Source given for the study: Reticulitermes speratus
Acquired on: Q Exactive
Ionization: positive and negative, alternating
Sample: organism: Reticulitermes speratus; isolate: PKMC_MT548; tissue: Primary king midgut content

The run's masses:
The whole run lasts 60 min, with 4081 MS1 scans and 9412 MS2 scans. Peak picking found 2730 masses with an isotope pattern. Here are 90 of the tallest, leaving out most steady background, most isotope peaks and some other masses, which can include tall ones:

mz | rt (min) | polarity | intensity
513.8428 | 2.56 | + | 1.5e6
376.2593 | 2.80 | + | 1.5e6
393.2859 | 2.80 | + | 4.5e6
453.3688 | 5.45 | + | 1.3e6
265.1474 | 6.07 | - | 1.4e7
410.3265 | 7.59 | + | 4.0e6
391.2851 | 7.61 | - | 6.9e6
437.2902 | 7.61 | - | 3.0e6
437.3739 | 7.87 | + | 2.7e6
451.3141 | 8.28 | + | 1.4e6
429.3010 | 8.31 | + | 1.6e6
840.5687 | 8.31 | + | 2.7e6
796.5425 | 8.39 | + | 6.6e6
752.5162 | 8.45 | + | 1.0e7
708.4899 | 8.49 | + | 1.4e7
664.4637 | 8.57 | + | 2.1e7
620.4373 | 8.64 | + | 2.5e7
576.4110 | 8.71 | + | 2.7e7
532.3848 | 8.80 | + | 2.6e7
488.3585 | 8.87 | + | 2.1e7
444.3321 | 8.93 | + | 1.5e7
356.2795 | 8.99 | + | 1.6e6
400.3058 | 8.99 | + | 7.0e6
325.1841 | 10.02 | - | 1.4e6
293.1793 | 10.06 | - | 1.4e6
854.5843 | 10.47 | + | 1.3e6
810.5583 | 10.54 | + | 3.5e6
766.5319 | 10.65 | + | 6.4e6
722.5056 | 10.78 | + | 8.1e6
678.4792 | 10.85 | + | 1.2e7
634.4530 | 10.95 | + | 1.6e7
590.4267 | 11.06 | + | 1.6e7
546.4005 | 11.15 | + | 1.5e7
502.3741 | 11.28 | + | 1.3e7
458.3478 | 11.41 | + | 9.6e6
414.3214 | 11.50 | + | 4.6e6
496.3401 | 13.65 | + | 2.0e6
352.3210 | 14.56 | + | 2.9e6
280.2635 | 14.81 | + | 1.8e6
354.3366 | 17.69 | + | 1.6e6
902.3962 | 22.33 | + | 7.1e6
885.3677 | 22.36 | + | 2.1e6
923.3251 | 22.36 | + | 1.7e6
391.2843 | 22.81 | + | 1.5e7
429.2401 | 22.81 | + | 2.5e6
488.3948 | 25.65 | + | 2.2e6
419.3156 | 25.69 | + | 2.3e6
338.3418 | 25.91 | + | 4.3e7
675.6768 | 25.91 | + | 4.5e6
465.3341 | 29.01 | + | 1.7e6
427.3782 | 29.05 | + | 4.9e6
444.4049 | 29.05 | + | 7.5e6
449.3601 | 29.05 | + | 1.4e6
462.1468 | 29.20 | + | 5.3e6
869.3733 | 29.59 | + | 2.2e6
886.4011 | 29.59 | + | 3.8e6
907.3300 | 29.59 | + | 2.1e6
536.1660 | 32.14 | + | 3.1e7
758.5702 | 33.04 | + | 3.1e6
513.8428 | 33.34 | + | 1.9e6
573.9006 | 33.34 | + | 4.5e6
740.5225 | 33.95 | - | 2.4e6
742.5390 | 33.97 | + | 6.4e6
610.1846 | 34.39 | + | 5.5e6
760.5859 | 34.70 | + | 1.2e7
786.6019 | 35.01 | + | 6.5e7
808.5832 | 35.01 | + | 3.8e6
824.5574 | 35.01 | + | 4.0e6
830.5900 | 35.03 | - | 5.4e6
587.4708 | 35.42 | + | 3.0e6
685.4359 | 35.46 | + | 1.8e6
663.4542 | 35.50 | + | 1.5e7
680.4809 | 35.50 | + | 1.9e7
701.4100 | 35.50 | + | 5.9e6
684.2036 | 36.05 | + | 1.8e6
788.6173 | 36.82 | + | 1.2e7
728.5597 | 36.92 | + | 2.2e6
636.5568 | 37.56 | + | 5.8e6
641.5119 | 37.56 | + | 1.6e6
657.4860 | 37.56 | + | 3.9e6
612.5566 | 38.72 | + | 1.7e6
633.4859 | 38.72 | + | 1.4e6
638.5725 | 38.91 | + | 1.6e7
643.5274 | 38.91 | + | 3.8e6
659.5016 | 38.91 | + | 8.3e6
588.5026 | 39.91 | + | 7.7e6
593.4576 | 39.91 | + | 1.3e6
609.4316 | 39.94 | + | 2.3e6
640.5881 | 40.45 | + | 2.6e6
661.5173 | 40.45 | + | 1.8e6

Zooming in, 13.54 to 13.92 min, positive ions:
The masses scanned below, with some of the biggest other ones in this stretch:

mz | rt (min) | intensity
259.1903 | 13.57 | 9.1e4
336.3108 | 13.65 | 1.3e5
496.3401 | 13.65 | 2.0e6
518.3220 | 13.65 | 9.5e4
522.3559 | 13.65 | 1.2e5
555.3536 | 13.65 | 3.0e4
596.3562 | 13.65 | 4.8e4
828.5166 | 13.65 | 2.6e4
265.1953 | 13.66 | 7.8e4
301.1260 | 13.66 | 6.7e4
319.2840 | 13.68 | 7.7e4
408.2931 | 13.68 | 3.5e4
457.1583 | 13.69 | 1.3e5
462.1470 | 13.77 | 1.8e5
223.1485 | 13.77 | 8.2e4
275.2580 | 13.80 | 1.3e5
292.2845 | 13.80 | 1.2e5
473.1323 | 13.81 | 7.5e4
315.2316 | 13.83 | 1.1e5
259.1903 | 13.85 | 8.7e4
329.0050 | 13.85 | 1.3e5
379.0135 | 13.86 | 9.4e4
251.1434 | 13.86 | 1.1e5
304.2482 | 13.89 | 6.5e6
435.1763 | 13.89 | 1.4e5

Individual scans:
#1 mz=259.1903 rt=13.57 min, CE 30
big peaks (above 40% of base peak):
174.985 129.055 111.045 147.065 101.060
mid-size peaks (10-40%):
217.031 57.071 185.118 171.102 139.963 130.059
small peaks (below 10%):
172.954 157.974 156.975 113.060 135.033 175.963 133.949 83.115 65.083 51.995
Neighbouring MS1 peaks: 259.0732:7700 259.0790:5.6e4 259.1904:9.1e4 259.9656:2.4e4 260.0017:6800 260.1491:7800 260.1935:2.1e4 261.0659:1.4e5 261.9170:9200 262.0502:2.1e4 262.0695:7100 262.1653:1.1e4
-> Tentatively dibutyladipate, CCCCOC(=O)CCCCC(=O)OCCCC (C14H26O4, [M+H]+). Class: Fatty Acyls.
Assigned peaks: 57.071 C4H9+; 101.060 C5H9O2+ (C9H18O2 lost); 111.045 C6H7O2+; 113.060 C6H9O2+ (C8H18O2 lost); 129.055 C6H9O3+ (C8H18O lost); 147.065 C6H11O4+ (C8H16 lost); 171.102 C9H15O3+ (C5H12O lost); 185.118 C10H17O3+ (C4H10O lost)
Possible structures for C14H26O4 [M+H]+ (probability): dibutyladipate, CCCCOC(=O)CCCCC(=O)OCCCC 0.54; Diisobutyl adipate, CC(C)COC(=O)CCCCC(=O)OCC(C)C 0.19; none of these 0.27

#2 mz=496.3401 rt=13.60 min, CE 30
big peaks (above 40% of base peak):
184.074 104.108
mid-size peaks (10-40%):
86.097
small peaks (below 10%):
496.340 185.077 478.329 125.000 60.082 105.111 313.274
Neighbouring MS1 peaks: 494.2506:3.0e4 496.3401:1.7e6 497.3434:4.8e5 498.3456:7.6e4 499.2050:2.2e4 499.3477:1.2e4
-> Lipid: LPC 16:0 (C24H50NO7P, [M+H]+).
Assigned peaks: 86.097 C5H12N+; 104.108 C5H14NO+; 184.074 C5H15NO4P+; 478.329 C24H49NO6P+ (H2O lost); 496.340 C24H51NO7P+ (precursor)

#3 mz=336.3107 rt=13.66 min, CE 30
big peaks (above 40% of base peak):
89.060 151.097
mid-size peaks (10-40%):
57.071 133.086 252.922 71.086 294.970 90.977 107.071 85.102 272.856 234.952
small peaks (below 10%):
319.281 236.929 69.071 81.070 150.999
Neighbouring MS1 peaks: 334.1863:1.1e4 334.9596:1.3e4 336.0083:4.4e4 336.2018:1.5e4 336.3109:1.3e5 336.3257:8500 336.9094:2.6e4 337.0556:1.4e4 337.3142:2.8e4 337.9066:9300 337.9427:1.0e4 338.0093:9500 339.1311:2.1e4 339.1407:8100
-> [M+NH4]+ of C18H38O4; probably Triethylene Glycol Monododecyl Ether, CCCCCCCCCCCCOCCOCCOCCO or a near isomer. Class: Organooxygen compounds.
Assigned peaks: 57.071 C4H9+; 69.071 C5H9+; 71.086 C5H11+; 81.070 C6H9+; 85.102 C6H13+; 107.071 C4H11O3+; 151.097 C6H15O4+ (C12H27N lost)

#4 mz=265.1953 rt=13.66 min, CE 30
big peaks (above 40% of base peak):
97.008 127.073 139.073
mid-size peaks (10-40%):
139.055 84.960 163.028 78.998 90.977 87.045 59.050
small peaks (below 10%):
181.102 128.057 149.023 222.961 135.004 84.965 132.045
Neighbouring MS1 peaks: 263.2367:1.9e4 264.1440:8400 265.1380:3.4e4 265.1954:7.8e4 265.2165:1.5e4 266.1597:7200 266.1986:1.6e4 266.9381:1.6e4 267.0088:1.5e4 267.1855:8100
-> No confident formula. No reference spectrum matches.

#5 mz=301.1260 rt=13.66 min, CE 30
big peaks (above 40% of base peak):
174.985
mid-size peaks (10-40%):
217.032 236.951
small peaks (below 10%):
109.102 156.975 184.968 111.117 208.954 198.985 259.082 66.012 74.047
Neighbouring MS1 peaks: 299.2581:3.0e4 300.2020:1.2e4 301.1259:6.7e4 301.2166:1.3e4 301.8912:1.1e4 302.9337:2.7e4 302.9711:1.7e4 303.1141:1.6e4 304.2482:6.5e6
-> Formula candidates: C12H22NaO7+ 0.33; C18H21O2S+ 0.23. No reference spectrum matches.

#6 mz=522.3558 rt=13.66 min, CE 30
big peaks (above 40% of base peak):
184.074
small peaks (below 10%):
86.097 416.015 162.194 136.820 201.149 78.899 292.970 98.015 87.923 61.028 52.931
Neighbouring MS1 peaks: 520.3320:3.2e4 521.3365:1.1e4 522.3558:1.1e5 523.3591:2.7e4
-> Composition C26H53NO7P+; not identified further. Class: Glycerophospholipids.
Assigned peaks: 86.097 C5H12N+; 184.074 C5H15NO4P+

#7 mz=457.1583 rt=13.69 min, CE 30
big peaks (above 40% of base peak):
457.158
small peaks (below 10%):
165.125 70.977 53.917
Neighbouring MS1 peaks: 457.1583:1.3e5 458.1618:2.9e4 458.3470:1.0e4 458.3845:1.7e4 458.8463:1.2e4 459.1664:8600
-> Composition C21H26N2NaO8+; not identified further. Another ion of the same compound would help confirm this.

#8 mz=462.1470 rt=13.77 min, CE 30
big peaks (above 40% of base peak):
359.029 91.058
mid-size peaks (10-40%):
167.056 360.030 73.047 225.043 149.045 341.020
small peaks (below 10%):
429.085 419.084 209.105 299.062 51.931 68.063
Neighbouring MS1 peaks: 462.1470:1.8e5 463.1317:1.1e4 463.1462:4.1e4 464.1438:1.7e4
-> Likely siloxane background ion.

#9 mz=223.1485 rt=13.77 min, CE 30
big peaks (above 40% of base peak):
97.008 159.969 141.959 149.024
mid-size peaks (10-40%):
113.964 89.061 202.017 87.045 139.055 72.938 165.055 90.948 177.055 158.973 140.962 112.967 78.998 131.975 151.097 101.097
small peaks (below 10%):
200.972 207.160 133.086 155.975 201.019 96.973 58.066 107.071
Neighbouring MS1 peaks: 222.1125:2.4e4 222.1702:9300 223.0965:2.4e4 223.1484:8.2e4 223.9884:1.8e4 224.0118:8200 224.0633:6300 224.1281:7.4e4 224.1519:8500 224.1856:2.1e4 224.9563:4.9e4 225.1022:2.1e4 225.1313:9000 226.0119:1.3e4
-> No confident formula. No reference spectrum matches.

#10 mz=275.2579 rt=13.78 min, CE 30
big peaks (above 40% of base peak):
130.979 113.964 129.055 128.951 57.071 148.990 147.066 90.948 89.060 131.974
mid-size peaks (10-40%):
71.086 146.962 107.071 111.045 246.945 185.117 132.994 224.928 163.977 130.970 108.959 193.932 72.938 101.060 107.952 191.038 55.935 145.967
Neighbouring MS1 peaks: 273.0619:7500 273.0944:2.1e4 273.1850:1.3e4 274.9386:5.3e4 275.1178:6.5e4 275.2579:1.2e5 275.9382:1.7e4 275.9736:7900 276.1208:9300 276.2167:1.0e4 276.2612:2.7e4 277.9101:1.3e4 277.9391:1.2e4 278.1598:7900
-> Ion formula probably C16H35O3+. Some main peaks are unassigned, so the spectrum may be mixed. The spectrum may be mixed.

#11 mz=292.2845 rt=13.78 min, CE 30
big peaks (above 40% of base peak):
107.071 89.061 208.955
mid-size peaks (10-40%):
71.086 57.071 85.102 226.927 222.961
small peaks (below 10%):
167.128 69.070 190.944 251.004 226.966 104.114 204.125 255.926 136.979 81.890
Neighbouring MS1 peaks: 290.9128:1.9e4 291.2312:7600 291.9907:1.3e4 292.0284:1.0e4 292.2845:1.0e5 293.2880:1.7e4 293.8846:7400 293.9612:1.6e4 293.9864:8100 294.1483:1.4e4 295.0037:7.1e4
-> [M+NH4]+ of C16H34O3; probably 2-(2-dodecoxyethoxy)ethanol, CCCCCCCCCCCCOCCOCCO or a near isomer. Class: Organooxygen compounds.
Assigned peaks: 57.071 C4H9+; 69.070 C5H9+; 71.086 C5H11+; 85.102 C6H13+; 107.071 C4H11O3+ (C12H27N lost)

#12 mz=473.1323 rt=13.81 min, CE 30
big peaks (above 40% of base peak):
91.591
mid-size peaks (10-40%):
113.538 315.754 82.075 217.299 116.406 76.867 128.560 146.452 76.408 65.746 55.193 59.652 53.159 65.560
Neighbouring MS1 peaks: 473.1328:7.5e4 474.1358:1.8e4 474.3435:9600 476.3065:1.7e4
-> Ion formula probably C21H26KN2O8+. Another ion of the same compound would help confirm this. Some main peaks are unassigned, so the spectrum may be mixed.

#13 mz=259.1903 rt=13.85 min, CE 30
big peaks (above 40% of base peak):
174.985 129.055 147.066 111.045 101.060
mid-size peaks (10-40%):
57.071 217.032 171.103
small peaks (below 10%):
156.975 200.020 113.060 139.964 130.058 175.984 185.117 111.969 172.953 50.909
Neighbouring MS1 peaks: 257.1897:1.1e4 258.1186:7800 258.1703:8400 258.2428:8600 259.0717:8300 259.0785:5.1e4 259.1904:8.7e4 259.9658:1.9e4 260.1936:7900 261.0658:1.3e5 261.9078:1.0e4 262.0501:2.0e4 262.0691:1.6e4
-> Tentatively dibutyladipate, CCCCOC(=O)CCCCC(=O)OCCCC (C14H26O4, [M+H]+). Class: Fatty Acyls.
Assigned peaks: 57.071 C4H9+; 101.060 C5H9O2+ (C9H18O2 lost); 111.045 C6H7O2+; 113.060 C6H9O2+ (C8H18O2 lost); 129.055 C6H9O3+ (C8H18O lost); 147.066 C6H11O4+ (C8H16 lost); 171.103 C9H15O3+ (C5H12O lost); 185.117 C10H17O3+ (C4H10O lost)
Possible structures for C14H26O4 [M+H]+ (probability): dibutyladipate, CCCCOC(=O)CCCCC(=O)OCCCC 0.54; Diisobutyl adipate, CC(C)COC(=O)CCCCC(=O)OCC(C)C 0.19; none of these 0.27

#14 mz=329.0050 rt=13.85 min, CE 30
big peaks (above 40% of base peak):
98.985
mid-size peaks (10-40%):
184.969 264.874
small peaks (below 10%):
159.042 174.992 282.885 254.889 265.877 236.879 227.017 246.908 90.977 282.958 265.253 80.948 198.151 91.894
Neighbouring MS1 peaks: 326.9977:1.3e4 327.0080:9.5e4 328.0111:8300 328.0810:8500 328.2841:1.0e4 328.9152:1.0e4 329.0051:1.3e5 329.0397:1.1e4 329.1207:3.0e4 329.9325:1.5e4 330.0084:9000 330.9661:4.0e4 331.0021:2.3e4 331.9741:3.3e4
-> Likely inorganic or metal-containing ion. A better scan would help confirm this.

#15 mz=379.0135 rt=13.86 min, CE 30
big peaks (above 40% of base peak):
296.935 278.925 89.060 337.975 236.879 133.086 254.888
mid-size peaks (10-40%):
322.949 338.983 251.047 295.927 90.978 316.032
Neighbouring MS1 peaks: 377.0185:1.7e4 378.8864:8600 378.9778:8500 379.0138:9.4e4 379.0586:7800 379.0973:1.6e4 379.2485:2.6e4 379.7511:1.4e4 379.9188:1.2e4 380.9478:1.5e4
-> Likely inorganic or metal-containing ion.

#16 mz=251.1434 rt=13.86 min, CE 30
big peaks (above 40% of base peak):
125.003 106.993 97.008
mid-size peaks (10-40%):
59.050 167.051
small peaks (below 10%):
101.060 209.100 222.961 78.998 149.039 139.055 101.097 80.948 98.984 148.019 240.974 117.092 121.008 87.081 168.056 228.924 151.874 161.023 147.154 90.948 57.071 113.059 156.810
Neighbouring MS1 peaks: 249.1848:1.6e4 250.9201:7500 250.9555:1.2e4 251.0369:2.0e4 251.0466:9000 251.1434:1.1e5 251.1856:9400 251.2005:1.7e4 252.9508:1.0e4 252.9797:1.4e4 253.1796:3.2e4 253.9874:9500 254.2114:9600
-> No confident formula. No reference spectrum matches.

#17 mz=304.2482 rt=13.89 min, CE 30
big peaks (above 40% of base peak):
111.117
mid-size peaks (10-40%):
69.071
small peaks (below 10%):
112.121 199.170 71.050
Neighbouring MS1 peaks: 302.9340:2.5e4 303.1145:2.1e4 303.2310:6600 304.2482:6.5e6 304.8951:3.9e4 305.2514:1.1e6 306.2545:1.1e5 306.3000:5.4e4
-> Likely 2,2,4-Trimethyl-1,3-pentadienol diisobutyrate, CC(C)C(=O)OCC(C)(C)C(OC(=O)C(C)C)C(C)C (C16H30O4, [M+NH4]+). Class: Carboxylic acids and derivatives.
Assigned peaks: 69.071 C5H9+; 111.117 C8H15+ (C8H19NO4 lost); 199.170 C12H23O2+ (C4H11NO2 lost)
Possible structures for C16H30O4 [M+NH4]+ (probability): 2,2,4-Trimethyl-1,3-pentadienol diisobutyrate, CC(C)C(=O)OCC(C)(C)C(OC(=O)C(C)C)C(C)C 0.87; (3-butanoyloxy-2,2,4-trimethylpentyl) butanoate, CCCC(=O)OCC(C)(C)C(OC(=O)CCC)C(C)C 0.04; none of these 0.09

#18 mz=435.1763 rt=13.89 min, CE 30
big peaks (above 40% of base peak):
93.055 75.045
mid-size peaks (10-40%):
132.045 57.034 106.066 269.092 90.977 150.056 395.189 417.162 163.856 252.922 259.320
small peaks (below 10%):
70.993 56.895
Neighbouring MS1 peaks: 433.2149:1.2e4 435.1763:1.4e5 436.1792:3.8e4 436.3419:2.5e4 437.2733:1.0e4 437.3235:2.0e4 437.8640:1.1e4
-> Ion formula probably C21H27N2O8+.
Assigned peaks: 57.034 C3H5O+; 75.045 C3H7O2+; 93.055 C3H9O3+; 106.066 C7H8N+; 132.045 C8H6NO+; 150.056 C8H8NO2+; 269.092 C15H13N2O3+ (C6H14O5 lost)
Possible structures for C21H26N2O8 [M+H]+ (probability): O=C(Nc1ccc(Cc2ccc(NC(=O)OCC(O)CO)cc2)cc1)OCC(O)CO (in silico) 0.18; none of these 0.82

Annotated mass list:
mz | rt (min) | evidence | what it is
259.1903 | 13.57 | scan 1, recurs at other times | tentatively dibutyladipate, C14H26O4 [M+H]+, usually a lab contaminant (perhaps background, or a peak's tail)
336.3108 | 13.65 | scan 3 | likely Triethylene Glycol Monododecyl Ether or an isomer, C18H38O4 [M+NH4]+, usually a lab contaminant
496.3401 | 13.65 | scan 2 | LPC 16:0, C24H50NO7P [M+H]+
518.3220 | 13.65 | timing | probably [M+Na]+ of the molecule that gives 496.3401 (LPC 16:0)
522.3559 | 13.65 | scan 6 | C26H53NO7P+
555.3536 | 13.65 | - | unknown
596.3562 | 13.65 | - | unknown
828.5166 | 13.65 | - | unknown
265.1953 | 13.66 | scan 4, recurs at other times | unknown (perhaps background, or a peak's tail)
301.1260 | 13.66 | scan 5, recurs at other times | unknown (perhaps background, or a peak's tail)
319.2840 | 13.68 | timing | probably [M+H]+ of the molecule that gives 336.3108 (likely Triethylene Glycol Monododecyl Ether or an isomer), usually a lab contaminant
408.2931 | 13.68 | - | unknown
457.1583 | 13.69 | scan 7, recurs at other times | probably C21H26N2NaO8+ (perhaps background, or a peak's tail)
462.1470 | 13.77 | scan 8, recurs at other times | probably a siloxane background ion (perhaps background, or a peak's tail)
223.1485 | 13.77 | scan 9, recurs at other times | unknown (perhaps background, or a peak's tail)
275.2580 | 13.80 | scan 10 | tentatively C16H35O3+ (the spectrum may be mixed)
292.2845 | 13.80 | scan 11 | likely 2-(2-dodecoxyethoxy)ethanol or an isomer, C16H34O3 [M+NH4]+, usually a lab contaminant
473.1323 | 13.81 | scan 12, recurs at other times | tentatively C21H26KN2O8+ (the spectrum may be mixed) (perhaps background, or a peak's tail)
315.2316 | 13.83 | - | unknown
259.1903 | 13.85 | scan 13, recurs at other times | tentatively dibutyladipate, C14H26O4 [M+H]+, usually a lab contaminant (perhaps background, or a peak's tail)
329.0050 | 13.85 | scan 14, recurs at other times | probably an inorganic or metal-containing ion (perhaps background, or a peak's tail)
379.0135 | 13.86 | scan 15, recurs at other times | probably an inorganic or metal-containing ion (perhaps background, or a peak's tail)
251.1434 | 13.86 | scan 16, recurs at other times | unknown (perhaps background, or a peak's tail)
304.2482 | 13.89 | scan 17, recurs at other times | likely 2,2,4-Trimethyl-1,3-pentadienol diisobutyrate, C16H30O4 [M+NH4]+, usually a lab contaminant (perhaps background, or a peak's tail)
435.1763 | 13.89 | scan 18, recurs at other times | tentatively C21H27N2O8+ (perhaps background, or a peak's tail)

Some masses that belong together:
- At 13.65 min, 2 masses probably come from one molecule, LPC 16:0 (C24H50NO7P): 496.3401 [M+H]+ and 518.3220 [M+Na]+.
- At 13.65 min, 2 masses probably come from one molecule, likely Triethylene Glycol Monododecyl Ether or an isomer (C18H38O4), usually a lab contaminant: 336.3108 [M+NH4]+ and 319.2840 [M+H]+.